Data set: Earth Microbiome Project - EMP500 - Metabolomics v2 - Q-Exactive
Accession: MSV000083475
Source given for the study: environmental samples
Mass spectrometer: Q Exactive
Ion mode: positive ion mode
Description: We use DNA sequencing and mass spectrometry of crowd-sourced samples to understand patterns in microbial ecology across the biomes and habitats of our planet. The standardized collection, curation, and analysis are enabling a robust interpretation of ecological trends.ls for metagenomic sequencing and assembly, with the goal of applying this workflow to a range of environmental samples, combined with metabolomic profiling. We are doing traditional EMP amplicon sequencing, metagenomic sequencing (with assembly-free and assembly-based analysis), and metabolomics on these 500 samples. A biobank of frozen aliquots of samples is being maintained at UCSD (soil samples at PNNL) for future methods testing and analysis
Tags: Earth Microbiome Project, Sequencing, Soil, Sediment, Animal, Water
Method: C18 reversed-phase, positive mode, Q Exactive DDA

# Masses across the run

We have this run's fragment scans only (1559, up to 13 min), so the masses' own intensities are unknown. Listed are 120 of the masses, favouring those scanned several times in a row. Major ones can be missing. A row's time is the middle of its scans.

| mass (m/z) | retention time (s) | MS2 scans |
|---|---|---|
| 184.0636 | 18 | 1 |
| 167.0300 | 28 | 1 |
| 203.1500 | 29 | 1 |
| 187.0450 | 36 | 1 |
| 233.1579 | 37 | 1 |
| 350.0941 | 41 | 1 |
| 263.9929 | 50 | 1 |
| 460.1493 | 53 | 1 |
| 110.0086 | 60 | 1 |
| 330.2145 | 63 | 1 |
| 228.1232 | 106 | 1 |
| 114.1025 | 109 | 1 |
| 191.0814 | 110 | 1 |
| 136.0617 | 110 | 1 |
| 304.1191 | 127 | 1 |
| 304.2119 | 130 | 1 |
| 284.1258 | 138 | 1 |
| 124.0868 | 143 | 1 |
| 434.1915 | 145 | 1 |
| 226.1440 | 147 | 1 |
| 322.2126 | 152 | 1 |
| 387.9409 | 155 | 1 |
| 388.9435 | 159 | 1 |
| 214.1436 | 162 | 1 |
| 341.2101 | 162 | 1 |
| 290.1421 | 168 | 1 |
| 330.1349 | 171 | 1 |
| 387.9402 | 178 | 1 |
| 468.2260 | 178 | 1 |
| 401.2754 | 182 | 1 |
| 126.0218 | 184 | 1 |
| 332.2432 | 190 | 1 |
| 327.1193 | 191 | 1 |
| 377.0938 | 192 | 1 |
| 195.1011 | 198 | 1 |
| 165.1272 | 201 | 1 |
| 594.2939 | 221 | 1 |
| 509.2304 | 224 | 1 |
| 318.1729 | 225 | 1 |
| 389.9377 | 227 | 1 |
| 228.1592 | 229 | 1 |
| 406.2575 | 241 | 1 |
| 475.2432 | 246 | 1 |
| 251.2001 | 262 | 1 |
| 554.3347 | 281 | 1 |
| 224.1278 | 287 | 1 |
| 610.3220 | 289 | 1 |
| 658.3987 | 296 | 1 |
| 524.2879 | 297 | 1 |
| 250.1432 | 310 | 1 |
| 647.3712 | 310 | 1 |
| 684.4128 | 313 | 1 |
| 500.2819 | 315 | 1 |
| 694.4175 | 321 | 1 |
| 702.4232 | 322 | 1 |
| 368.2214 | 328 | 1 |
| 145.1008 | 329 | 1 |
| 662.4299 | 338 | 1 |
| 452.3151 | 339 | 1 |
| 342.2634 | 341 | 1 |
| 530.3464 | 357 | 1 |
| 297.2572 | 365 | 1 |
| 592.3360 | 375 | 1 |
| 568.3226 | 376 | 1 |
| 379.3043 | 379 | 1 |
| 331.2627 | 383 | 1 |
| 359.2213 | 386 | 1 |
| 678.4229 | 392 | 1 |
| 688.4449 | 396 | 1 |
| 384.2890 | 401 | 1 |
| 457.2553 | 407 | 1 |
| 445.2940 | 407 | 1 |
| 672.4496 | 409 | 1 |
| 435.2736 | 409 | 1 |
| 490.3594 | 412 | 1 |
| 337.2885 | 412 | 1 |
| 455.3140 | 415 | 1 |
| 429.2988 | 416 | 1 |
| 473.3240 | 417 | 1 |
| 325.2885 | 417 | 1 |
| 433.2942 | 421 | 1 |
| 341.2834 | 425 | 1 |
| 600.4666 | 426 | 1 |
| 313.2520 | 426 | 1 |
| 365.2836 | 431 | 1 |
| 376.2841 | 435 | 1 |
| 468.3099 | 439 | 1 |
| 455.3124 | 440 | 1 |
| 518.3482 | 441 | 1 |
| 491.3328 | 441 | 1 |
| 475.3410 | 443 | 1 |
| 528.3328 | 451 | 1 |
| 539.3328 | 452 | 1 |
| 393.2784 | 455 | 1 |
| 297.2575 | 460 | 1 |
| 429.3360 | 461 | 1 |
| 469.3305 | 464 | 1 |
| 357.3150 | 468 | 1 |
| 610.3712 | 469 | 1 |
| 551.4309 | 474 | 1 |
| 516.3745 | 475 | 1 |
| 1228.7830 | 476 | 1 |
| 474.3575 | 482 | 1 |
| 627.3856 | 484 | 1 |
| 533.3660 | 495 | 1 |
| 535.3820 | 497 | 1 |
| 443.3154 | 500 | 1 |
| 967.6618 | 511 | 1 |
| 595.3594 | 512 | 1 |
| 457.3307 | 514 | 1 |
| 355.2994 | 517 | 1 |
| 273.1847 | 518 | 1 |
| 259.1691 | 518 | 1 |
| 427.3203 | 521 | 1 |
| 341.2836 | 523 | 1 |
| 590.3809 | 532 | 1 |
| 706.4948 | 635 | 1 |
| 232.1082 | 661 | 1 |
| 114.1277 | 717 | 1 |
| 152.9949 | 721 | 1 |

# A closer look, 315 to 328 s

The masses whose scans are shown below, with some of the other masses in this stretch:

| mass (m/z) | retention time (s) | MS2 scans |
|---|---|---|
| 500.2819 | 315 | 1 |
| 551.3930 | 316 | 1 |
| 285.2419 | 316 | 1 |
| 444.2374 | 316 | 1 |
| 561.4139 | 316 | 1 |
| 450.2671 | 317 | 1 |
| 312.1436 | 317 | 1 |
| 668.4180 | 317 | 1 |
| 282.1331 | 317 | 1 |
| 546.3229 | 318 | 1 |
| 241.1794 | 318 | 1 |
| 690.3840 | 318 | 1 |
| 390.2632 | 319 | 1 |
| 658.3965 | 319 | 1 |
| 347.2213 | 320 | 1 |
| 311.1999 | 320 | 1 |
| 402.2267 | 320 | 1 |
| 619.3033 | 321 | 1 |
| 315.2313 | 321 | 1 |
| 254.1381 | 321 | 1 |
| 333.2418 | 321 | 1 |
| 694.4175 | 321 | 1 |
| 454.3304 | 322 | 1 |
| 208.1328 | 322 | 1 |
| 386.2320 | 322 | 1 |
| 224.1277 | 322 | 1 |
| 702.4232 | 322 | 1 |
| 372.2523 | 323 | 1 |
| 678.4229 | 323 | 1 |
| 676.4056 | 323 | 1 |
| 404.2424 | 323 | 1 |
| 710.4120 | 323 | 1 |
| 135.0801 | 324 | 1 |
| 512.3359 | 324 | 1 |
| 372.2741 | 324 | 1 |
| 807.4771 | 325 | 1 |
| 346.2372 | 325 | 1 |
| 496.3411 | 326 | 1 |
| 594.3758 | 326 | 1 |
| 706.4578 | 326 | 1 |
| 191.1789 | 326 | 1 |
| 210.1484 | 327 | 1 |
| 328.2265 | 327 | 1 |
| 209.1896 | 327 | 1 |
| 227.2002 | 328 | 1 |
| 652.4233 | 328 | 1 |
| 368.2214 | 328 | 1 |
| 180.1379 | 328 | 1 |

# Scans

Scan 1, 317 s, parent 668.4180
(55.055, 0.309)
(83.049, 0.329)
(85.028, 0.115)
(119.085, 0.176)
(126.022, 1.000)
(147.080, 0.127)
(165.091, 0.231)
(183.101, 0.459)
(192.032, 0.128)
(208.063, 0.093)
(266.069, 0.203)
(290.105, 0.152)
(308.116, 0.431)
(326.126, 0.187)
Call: Ranked ion formulas (unconfirmed): C36H62NO8S+ 0.75. Top candidate: [M+H]+ of C36H61NO8S. If C36H62NO8S+: fragments: 326.126 C12H24NO7S+, 308.116 C12H22NO6S+, 290.105 C12H20NO5S+, 266.069 C9H16NO6S+, 208.063 C7H14NO4S+, 192.032 C6H10NO4S+, 183.101 C10H15O3+, 165.091 C10H13O2+, 147.080 C10H11O+, 126.022 C2H8NO3S+, 119.085 C9H11+, 85.028 C4H5O2+, 83.049 C5H7O+, 55.055 C4H7+.

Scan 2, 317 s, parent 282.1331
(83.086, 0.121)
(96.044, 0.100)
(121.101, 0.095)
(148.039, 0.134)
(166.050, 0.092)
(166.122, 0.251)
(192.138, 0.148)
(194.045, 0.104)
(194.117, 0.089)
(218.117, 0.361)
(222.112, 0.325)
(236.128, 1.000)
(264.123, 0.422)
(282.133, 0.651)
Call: Ion formula C14H20NO5+; adduct and structure open. Estimated probability 1.00.
Fragment ions: 282.133: C14H20NO5+ precursor; 264.123: C14H18NO4+; 236.128: C13H18NO3+; 222.112: C12H16NO3+; 218.117: C13H16NO2+; 194.117: C11H16NO2+; 194.045: C9H8NO4+; 192.138: C12H18NO+; 166.122: C10H16NO+; 166.050: C8H8NO3+; 148.039: C8H6NO2+; 96.044: C5H6NO+; 83.086: C6H11+

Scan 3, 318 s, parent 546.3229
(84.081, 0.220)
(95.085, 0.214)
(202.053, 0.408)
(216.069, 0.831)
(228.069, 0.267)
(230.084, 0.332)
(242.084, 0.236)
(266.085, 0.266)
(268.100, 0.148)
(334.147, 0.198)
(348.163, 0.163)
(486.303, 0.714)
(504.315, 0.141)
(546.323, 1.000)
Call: Small ions: 95.085 C7H11+, 84.081 C5H10N+. Ranked ion formulas (unconfirmed): C31H48NO5S+ 0.12.

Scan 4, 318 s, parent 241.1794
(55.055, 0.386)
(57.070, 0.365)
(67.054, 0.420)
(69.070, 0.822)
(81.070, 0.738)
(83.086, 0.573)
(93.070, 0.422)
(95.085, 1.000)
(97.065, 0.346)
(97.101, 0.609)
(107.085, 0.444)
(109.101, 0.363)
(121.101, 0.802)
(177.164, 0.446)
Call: Ion formula C14H25O3+; adduct and structure open. Estimated probability 1.00.
Fragment ions: 177.164: C13H21+; 109.101: C8H13+; 107.085: C8H11+; 97.101: C7H13+; 97.065: C6H9O+; 95.085: C7H11+; 93.070: C7H9+; 83.086: C6H11+; 81.070: C6H9+; 69.070: C5H9+; 67.054: C5H7+; 57.070: C4H9+; 55.055: C4H7+

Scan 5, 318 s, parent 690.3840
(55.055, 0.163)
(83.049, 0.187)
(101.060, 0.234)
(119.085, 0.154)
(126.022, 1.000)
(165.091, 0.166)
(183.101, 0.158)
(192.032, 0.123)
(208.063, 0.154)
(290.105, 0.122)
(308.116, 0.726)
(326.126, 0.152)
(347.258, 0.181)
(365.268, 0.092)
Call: Small ions: 119.085 C9H11+, 101.060 C5H9O2+, 83.049 C5H7O+, 55.055 C4H7+.

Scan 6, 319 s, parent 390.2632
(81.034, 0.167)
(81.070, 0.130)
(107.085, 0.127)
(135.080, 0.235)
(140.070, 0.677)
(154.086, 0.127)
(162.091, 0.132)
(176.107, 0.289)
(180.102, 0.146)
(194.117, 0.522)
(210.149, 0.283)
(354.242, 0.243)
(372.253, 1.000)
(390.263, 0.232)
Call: C23H36NO4+; most likely C23H35NO4 as [M+H]+. No structure assigned. Estimated probability 0.83.
Fragment ions: 390.263: C23H36NO4+ precursor; 372.253: C23H34NO3+; 354.242: C23H32NO2+; 210.149: C12H20NO2+; 194.117: C11H16NO2+; 180.102: C10H14NO2+; 176.107: C11H14NO+; 162.091: C10H12NO+; 154.086: C8H12NO2+; 140.070: C7H10NO2+; 135.080: C9H11O+; 107.085: C8H11+; 81.070: C6H9+; 81.034: C5H5O+

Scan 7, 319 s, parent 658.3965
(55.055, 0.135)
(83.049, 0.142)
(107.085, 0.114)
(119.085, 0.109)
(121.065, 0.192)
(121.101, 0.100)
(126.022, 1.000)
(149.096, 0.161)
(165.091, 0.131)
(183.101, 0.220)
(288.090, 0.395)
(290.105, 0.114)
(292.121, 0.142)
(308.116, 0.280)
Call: Small ions: 149.096 C10H13O+, 121.065 C8H9O+, 119.085 C9H11+, 107.085 C8H11+, 83.049 C5H7O+, 55.055 C4H7+.

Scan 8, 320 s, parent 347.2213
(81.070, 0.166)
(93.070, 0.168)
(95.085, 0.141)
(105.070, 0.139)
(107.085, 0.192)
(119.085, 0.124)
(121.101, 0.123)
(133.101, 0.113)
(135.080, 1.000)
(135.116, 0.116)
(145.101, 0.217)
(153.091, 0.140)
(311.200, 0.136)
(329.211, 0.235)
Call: Ion formula C21H31O4+; adduct and structure open. Estimated probability 1.00.
Fragment ions: 329.211: C21H29O3+; 311.200: C21H27O2+; 153.091: C9H13O2+; 145.101: C11H13+; 135.080: C9H11O+; 119.085: C9H11+; 107.085: C8H11+; 105.070: C8H9+; 95.085: C7H11+; 93.070: C7H9+; 81.070: C6H9+

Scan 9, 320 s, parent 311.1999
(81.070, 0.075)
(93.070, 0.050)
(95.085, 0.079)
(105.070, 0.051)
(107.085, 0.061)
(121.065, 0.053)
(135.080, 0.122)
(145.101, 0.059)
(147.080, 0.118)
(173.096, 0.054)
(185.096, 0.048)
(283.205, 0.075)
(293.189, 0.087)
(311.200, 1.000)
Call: Ion formula C21H27O2+; adduct and structure open. Estimated probability 1.00.
Fragment ions: 311.200: C21H27O2+ precursor; 293.189: C21H25O+; 283.205: C20H27O+; 185.096: C13H13O+; 173.096: C12H13O+; 147.080: C10H11O+; 145.101: C11H13+; 135.080: C9H11O+; 121.065: C8H9O+; 107.085: C8H11+; 105.070: C8H9+; 95.085: C7H11+; 93.070: C7H9+; 81.070: C6H9+

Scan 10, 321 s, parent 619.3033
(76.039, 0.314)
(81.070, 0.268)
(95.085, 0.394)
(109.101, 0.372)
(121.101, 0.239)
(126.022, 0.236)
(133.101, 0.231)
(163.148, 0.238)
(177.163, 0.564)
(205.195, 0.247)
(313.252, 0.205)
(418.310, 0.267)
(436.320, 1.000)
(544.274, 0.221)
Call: Small ions: 163.148 C12H19+, 109.101 C8H13+, 95.085 C7H11+, 81.070 C6H9+, 76.039 C2H6NO2+. Ranked ion formulas (unconfirmed): C32H47N2O8S+ 0.10.

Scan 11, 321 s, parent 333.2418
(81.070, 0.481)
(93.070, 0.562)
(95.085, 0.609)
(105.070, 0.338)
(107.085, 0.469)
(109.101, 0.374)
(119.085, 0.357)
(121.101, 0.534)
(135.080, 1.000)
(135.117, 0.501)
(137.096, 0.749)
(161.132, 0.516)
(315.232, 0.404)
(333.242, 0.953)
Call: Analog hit: FA 18:3;O | [M+H-H2O]+ | delta +56.0262 | +C3H4O. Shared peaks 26, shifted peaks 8. Ion formula C21H33O3+. The scaffold is a hypothesis.
Fragment ions: 333.242: C21H33O3+ precursor; 315.232: C21H31O2+; 161.132: C12H17+; 137.096: C9H13O+; 135.080: C9H11O+; 119.085: C9H11+; 109.101: C8H13+; 107.085: C8H11+; 105.070: C8H9+; 95.085: C7H11+; 93.070: C7H9+; 81.070: C6H9+

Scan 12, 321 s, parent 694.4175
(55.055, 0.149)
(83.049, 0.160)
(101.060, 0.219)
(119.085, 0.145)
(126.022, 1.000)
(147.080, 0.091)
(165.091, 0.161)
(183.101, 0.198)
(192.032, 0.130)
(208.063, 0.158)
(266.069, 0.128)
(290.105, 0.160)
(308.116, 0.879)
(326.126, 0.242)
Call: Small ions: 119.085 C9H11+, 101.060 C5H9O2+, 83.049 C5H7O+, 55.055 C4H7+.

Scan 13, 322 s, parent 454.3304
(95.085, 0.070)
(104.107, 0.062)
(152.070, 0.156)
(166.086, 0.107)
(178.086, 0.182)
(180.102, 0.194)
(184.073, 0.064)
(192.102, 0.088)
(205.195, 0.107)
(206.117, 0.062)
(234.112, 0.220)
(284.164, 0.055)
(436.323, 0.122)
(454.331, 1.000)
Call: Ion formula C29H44NO3+; adduct and structure open. Estimated probability 0.99.
Fragment ions: 454.331: C29H44NO3+ precursor; 284.164: C18H22NO2+; 234.112: C13H16NO3+; 206.117: C12H16NO2+; 205.195: C15H25+; 192.102: C11H14NO2+; 180.102: C10H14NO2+; 178.086: C10H12NO2+; 166.086: C9H12NO2+; 152.070: C8H10NO2+; 104.107: C5H14NO+; 95.085: C7H11+

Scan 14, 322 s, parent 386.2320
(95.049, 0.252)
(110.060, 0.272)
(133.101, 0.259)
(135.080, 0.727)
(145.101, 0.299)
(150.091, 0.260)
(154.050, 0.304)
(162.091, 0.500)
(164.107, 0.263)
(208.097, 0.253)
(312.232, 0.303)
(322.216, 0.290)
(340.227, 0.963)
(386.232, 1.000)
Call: Ion formula C23H32NO4+; adduct and structure open. Estimated probability 1.00. Class: Prenol lipids.
Fragment ions: 386.232: C23H32NO4+ precursor; 340.227: C22H30NO2+; 322.216: C22H28NO+; 312.232: C21H30NO+; 208.097: C11H14NO3+; 164.107: C10H14NO+; 162.091: C10H12NO+; 154.050: C7H8NO3+; 150.091: C9H12NO+; 145.101: C11H13+; 135.080: C9H11O+; 110.060: C6H8NO+; 95.049: C6H7O+

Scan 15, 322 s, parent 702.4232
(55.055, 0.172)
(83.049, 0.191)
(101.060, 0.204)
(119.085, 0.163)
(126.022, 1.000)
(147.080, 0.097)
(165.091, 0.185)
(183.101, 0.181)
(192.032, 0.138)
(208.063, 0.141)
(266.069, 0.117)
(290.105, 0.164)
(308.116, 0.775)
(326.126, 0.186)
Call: Small ions: 119.085 C9H11+, 101.060 C5H9O2+, 83.049 C5H7O+, 55.055 C4H7+.

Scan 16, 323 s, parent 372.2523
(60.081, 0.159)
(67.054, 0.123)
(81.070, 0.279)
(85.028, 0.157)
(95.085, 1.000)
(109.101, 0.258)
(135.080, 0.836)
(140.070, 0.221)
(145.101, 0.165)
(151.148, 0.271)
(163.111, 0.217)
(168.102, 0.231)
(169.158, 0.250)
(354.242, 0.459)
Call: Comes out with scan 6, and the two masses fit one molecule, C23H35NO4, as [M+H]+ there and [M+H-H2O]+ here. The ion is then C23H34NO3+.
Fragment ions: 354.242: C23H32NO2+; 169.158: C11H21O+; 168.102: C9H14NO2+; 163.111: C11H15O+; 151.148: C11H19+; 145.101: C11H13+; 140.070: C7H10NO2+; 135.080: C9H11O+; 109.101: C8H13+; 95.085: C7H11+; 85.028: C4H5O2+; 81.070: C6H9+; 67.054: C5H7+; 60.081: C3H10N+

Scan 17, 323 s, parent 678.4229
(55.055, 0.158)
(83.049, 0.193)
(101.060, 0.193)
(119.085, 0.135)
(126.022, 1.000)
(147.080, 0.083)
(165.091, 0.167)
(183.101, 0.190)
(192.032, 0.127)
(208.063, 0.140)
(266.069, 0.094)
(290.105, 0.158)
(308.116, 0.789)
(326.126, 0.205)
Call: Best ion formula, uncertain: C34H64NO10S+. Estimated probability 0.65.
Fragment ions: 326.126: C12H24NO7S+; 308.116: C12H22NO6S+; 290.105: C12H20NO5S+; 266.069: C9H16NO6S+; 208.063: C7H14NO4S+; 192.032: C6H10NO4S+; 183.101: C10H15O3+; 165.091: C10H13O2+; 147.080: C10H11O+; 126.022: C2H8NO3S+; 119.085: C9H11+; 101.060: C5H9O2+; 83.049: C5H7O+; 55.055: C4H7+

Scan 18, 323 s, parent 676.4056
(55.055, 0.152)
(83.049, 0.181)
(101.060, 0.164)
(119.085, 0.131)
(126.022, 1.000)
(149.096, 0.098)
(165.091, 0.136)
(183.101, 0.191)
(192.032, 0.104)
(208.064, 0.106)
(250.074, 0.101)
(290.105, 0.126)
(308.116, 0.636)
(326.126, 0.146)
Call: Small ions: 149.096 C10H13O+, 119.085 C9H11+, 101.060 C5H9O2+, 83.049 C5H7O+, 55.055 C4H7+.

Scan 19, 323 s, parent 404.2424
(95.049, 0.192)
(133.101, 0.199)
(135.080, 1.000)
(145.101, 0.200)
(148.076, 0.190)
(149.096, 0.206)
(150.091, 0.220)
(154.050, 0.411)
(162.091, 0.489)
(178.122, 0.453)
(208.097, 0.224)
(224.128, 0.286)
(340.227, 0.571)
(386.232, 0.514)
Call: Ion formula C23H34NO5+; adduct and structure open. Estimated probability 1.00. Class: Prenol lipids.
Fragment ions: 386.232: C23H32NO4+; 340.227: C22H30NO2+; 224.128: C12H18NO3+; 208.097: C11H14NO3+; 178.122: C11H16NO+; 162.091: C10H12NO+; 154.050: C7H8NO3+; 150.091: C9H12NO+; 149.096: C10H13O+; 148.076: C9H10NO+; 145.101: C11H13+; 135.080: C9H11O+; 95.049: C6H7O+

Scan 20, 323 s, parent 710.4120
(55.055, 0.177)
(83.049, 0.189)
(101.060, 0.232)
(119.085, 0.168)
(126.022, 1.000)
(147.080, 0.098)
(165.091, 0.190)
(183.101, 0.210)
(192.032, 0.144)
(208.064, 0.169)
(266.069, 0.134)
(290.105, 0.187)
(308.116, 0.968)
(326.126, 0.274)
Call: Small ions: 119.085 C9H11+, 101.060 C5H9O2+, 83.049 C5H7O+, 55.055 C4H7+. Ranked ion formulas (unconfirmed): C34H64NO12S+ 0.21.

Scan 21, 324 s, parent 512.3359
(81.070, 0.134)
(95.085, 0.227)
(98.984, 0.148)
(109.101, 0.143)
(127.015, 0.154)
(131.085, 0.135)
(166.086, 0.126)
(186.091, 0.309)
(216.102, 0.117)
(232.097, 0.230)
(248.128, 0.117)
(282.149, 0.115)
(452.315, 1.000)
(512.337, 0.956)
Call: C31H46NO5+; most likely C31H45NO5 as [M+H]+. No structure assigned. Estimated probability 0.84.
Fragment ions: 512.337: C31H46NO5+ precursor; 452.315: C29H42NO3+; 282.149: C18H20NO2+; 248.128: C14H18NO3+; 232.097: C13H14NO3+; 216.102: C13H14NO2+; 186.091: C12H12NO+; 166.086: C9H12NO2+; 131.085: C10H11+; 109.101: C8H13+; 95.085: C7H11+; 81.070: C6H9+

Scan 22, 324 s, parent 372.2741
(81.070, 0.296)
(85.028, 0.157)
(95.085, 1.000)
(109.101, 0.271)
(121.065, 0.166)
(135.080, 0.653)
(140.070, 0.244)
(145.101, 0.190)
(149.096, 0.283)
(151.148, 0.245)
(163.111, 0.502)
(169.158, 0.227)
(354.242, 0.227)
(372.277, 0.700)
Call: Ranked ion formulas (unconfirmed): C20H38NO5+ 0.87. If C20H38NO5+: fragment formulas: 169.158 C11H21O+, 163.111 C11H15O+, 151.148 C11H19+, 149.096 C10H13O+, 145.101 C11H13+, 135.080 C9H11O+, 121.065 C8H9O+, 109.101 C8H13+, 95.085 C7H11+, 85.028 C4H5O2+, 81.070 C6H9+.

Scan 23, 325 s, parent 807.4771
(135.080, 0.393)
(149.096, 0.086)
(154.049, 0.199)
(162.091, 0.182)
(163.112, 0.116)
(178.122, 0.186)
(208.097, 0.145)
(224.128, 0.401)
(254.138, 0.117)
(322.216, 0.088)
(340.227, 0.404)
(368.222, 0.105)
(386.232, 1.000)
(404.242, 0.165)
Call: Small ions: 163.112 C11H15O+, 154.049 C7H8NO3+, 135.080 C9H11O+.

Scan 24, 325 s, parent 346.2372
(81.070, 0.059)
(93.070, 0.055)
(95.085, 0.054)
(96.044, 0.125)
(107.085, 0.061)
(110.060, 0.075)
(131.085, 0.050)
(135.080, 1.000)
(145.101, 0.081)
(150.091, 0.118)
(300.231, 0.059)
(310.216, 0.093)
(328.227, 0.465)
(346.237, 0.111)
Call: C21H32NO3+; most likely C21H31NO3 as [M+H]+. No structure assigned. Estimated probability 0.77.
Fragment ions: 346.237: C21H32NO3+ precursor; 328.227: C21H30NO2+; 310.216: C21H28NO+; 300.231: C20H30NO+; 150.091: C9H12NO+; 145.101: C11H13+; 135.080: C9H11O+; 131.085: C10H11+; 110.060: C6H8NO+; 107.085: C8H11+; 96.044: C5H6NO+; 95.085: C7H11+; 93.070: C7H9+; 81.070: C6H9+

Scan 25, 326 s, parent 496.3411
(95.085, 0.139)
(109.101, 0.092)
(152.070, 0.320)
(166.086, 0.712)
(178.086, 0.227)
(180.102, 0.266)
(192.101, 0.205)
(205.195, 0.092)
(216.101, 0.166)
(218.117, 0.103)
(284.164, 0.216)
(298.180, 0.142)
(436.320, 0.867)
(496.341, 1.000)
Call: Ion formula C31H46NO4+; adduct and structure open. Estimated probability 0.99.
Fragment ions: 496.341: C31H46NO4+ precursor; 436.320: C29H42NO2+; 298.180: C19H24NO2+; 284.164: C18H22NO2+; 218.117: C13H16NO2+; 216.101: C13H14NO2+; 205.195: C15H25+; 192.101: C11H14NO2+; 180.102: C10H14NO2+; 178.086: C10H12NO2+; 166.086: C9H12NO2+; 152.070: C8H10NO2+; 109.101: C8H13+; 95.085: C7H11+

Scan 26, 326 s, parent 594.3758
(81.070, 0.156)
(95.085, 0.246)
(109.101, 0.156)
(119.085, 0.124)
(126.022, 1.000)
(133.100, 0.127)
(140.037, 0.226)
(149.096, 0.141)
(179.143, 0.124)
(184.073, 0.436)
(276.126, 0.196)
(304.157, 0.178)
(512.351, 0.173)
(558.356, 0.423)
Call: Mass differences fit 2 H2O to 558.356. Small ions: 149.096 C10H13O+, 119.085 C9H11+, 109.101 C8H13+, 95.085 C7H11+, 81.070 C6H9+.

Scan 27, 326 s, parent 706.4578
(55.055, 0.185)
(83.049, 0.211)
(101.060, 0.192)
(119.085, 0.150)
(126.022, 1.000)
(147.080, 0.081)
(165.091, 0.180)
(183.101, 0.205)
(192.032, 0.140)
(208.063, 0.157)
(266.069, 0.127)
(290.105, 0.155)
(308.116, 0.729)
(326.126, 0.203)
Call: Small ions: 119.085 C9H11+, 101.060 C5H9O2+, 83.049 C5H7O+, 55.055 C4H7+.

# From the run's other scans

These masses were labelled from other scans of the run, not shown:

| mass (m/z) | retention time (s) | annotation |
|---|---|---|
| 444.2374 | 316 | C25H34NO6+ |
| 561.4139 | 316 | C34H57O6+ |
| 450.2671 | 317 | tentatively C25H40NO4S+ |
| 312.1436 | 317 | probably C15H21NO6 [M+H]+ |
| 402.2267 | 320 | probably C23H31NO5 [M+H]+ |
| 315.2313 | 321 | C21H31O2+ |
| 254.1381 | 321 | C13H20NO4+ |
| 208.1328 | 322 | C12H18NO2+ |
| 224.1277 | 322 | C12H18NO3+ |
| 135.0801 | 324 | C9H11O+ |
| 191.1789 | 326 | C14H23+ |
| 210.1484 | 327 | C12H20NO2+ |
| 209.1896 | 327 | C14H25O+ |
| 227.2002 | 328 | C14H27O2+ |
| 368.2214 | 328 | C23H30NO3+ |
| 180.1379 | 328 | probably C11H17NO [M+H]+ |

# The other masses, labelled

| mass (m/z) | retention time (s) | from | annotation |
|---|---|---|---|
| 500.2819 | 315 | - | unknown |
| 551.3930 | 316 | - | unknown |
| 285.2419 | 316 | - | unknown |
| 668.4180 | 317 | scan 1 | unknown |
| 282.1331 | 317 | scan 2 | C14H20NO5+ |
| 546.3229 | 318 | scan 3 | unknown |
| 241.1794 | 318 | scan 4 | C14H25O3+ |
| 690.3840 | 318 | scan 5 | unknown |
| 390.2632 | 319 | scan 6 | probably C23H35NO4 [M+H]+ |
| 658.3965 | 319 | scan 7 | unknown |
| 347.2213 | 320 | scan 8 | C21H31O4+ |
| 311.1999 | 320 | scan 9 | C21H27O2+ |
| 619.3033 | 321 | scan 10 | unknown |
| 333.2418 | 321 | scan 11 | C21H33O3+ |
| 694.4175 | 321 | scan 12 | unknown |
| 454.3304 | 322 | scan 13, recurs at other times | C29H44NO3+ (perhaps background, or a peak's tail) |
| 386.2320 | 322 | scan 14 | C23H32NO4+ |
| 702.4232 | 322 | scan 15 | unknown |
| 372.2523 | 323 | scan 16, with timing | probably [M+H-H2O]+ of the molecule that gives 390.2632 (C23H35NO4) |
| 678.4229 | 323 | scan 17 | tentatively C34H64NO10S+ |
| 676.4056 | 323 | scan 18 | unknown |
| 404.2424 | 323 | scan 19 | C23H34NO5+ |
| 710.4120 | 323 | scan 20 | unknown |
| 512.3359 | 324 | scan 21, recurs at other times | probably C31H45NO5 [M+H]+ (perhaps background, or a peak's tail) |
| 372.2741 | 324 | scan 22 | unknown |
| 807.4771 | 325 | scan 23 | unknown |
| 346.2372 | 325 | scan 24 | probably C21H31NO3 [M+H]+ |
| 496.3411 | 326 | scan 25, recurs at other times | C31H46NO4+ (perhaps background, or a peak's tail) |
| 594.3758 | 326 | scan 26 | unknown |
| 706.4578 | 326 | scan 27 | unknown |
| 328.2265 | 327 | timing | probably [M+H-H2O]+ of the molecule that gives 346.2372 (C21H31NO3) |
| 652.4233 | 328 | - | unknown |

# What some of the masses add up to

- At 319 s, 2 masses probably come from one molecule, C23H35NO4: 390.2632 [M+H]+ and 372.2523 [M+H-H2O]+.
- At 325 s, 2 masses probably come from one molecule, C21H31NO3: 346.2372 [M+H]+ and 328.2265 [M+H-H2O]+.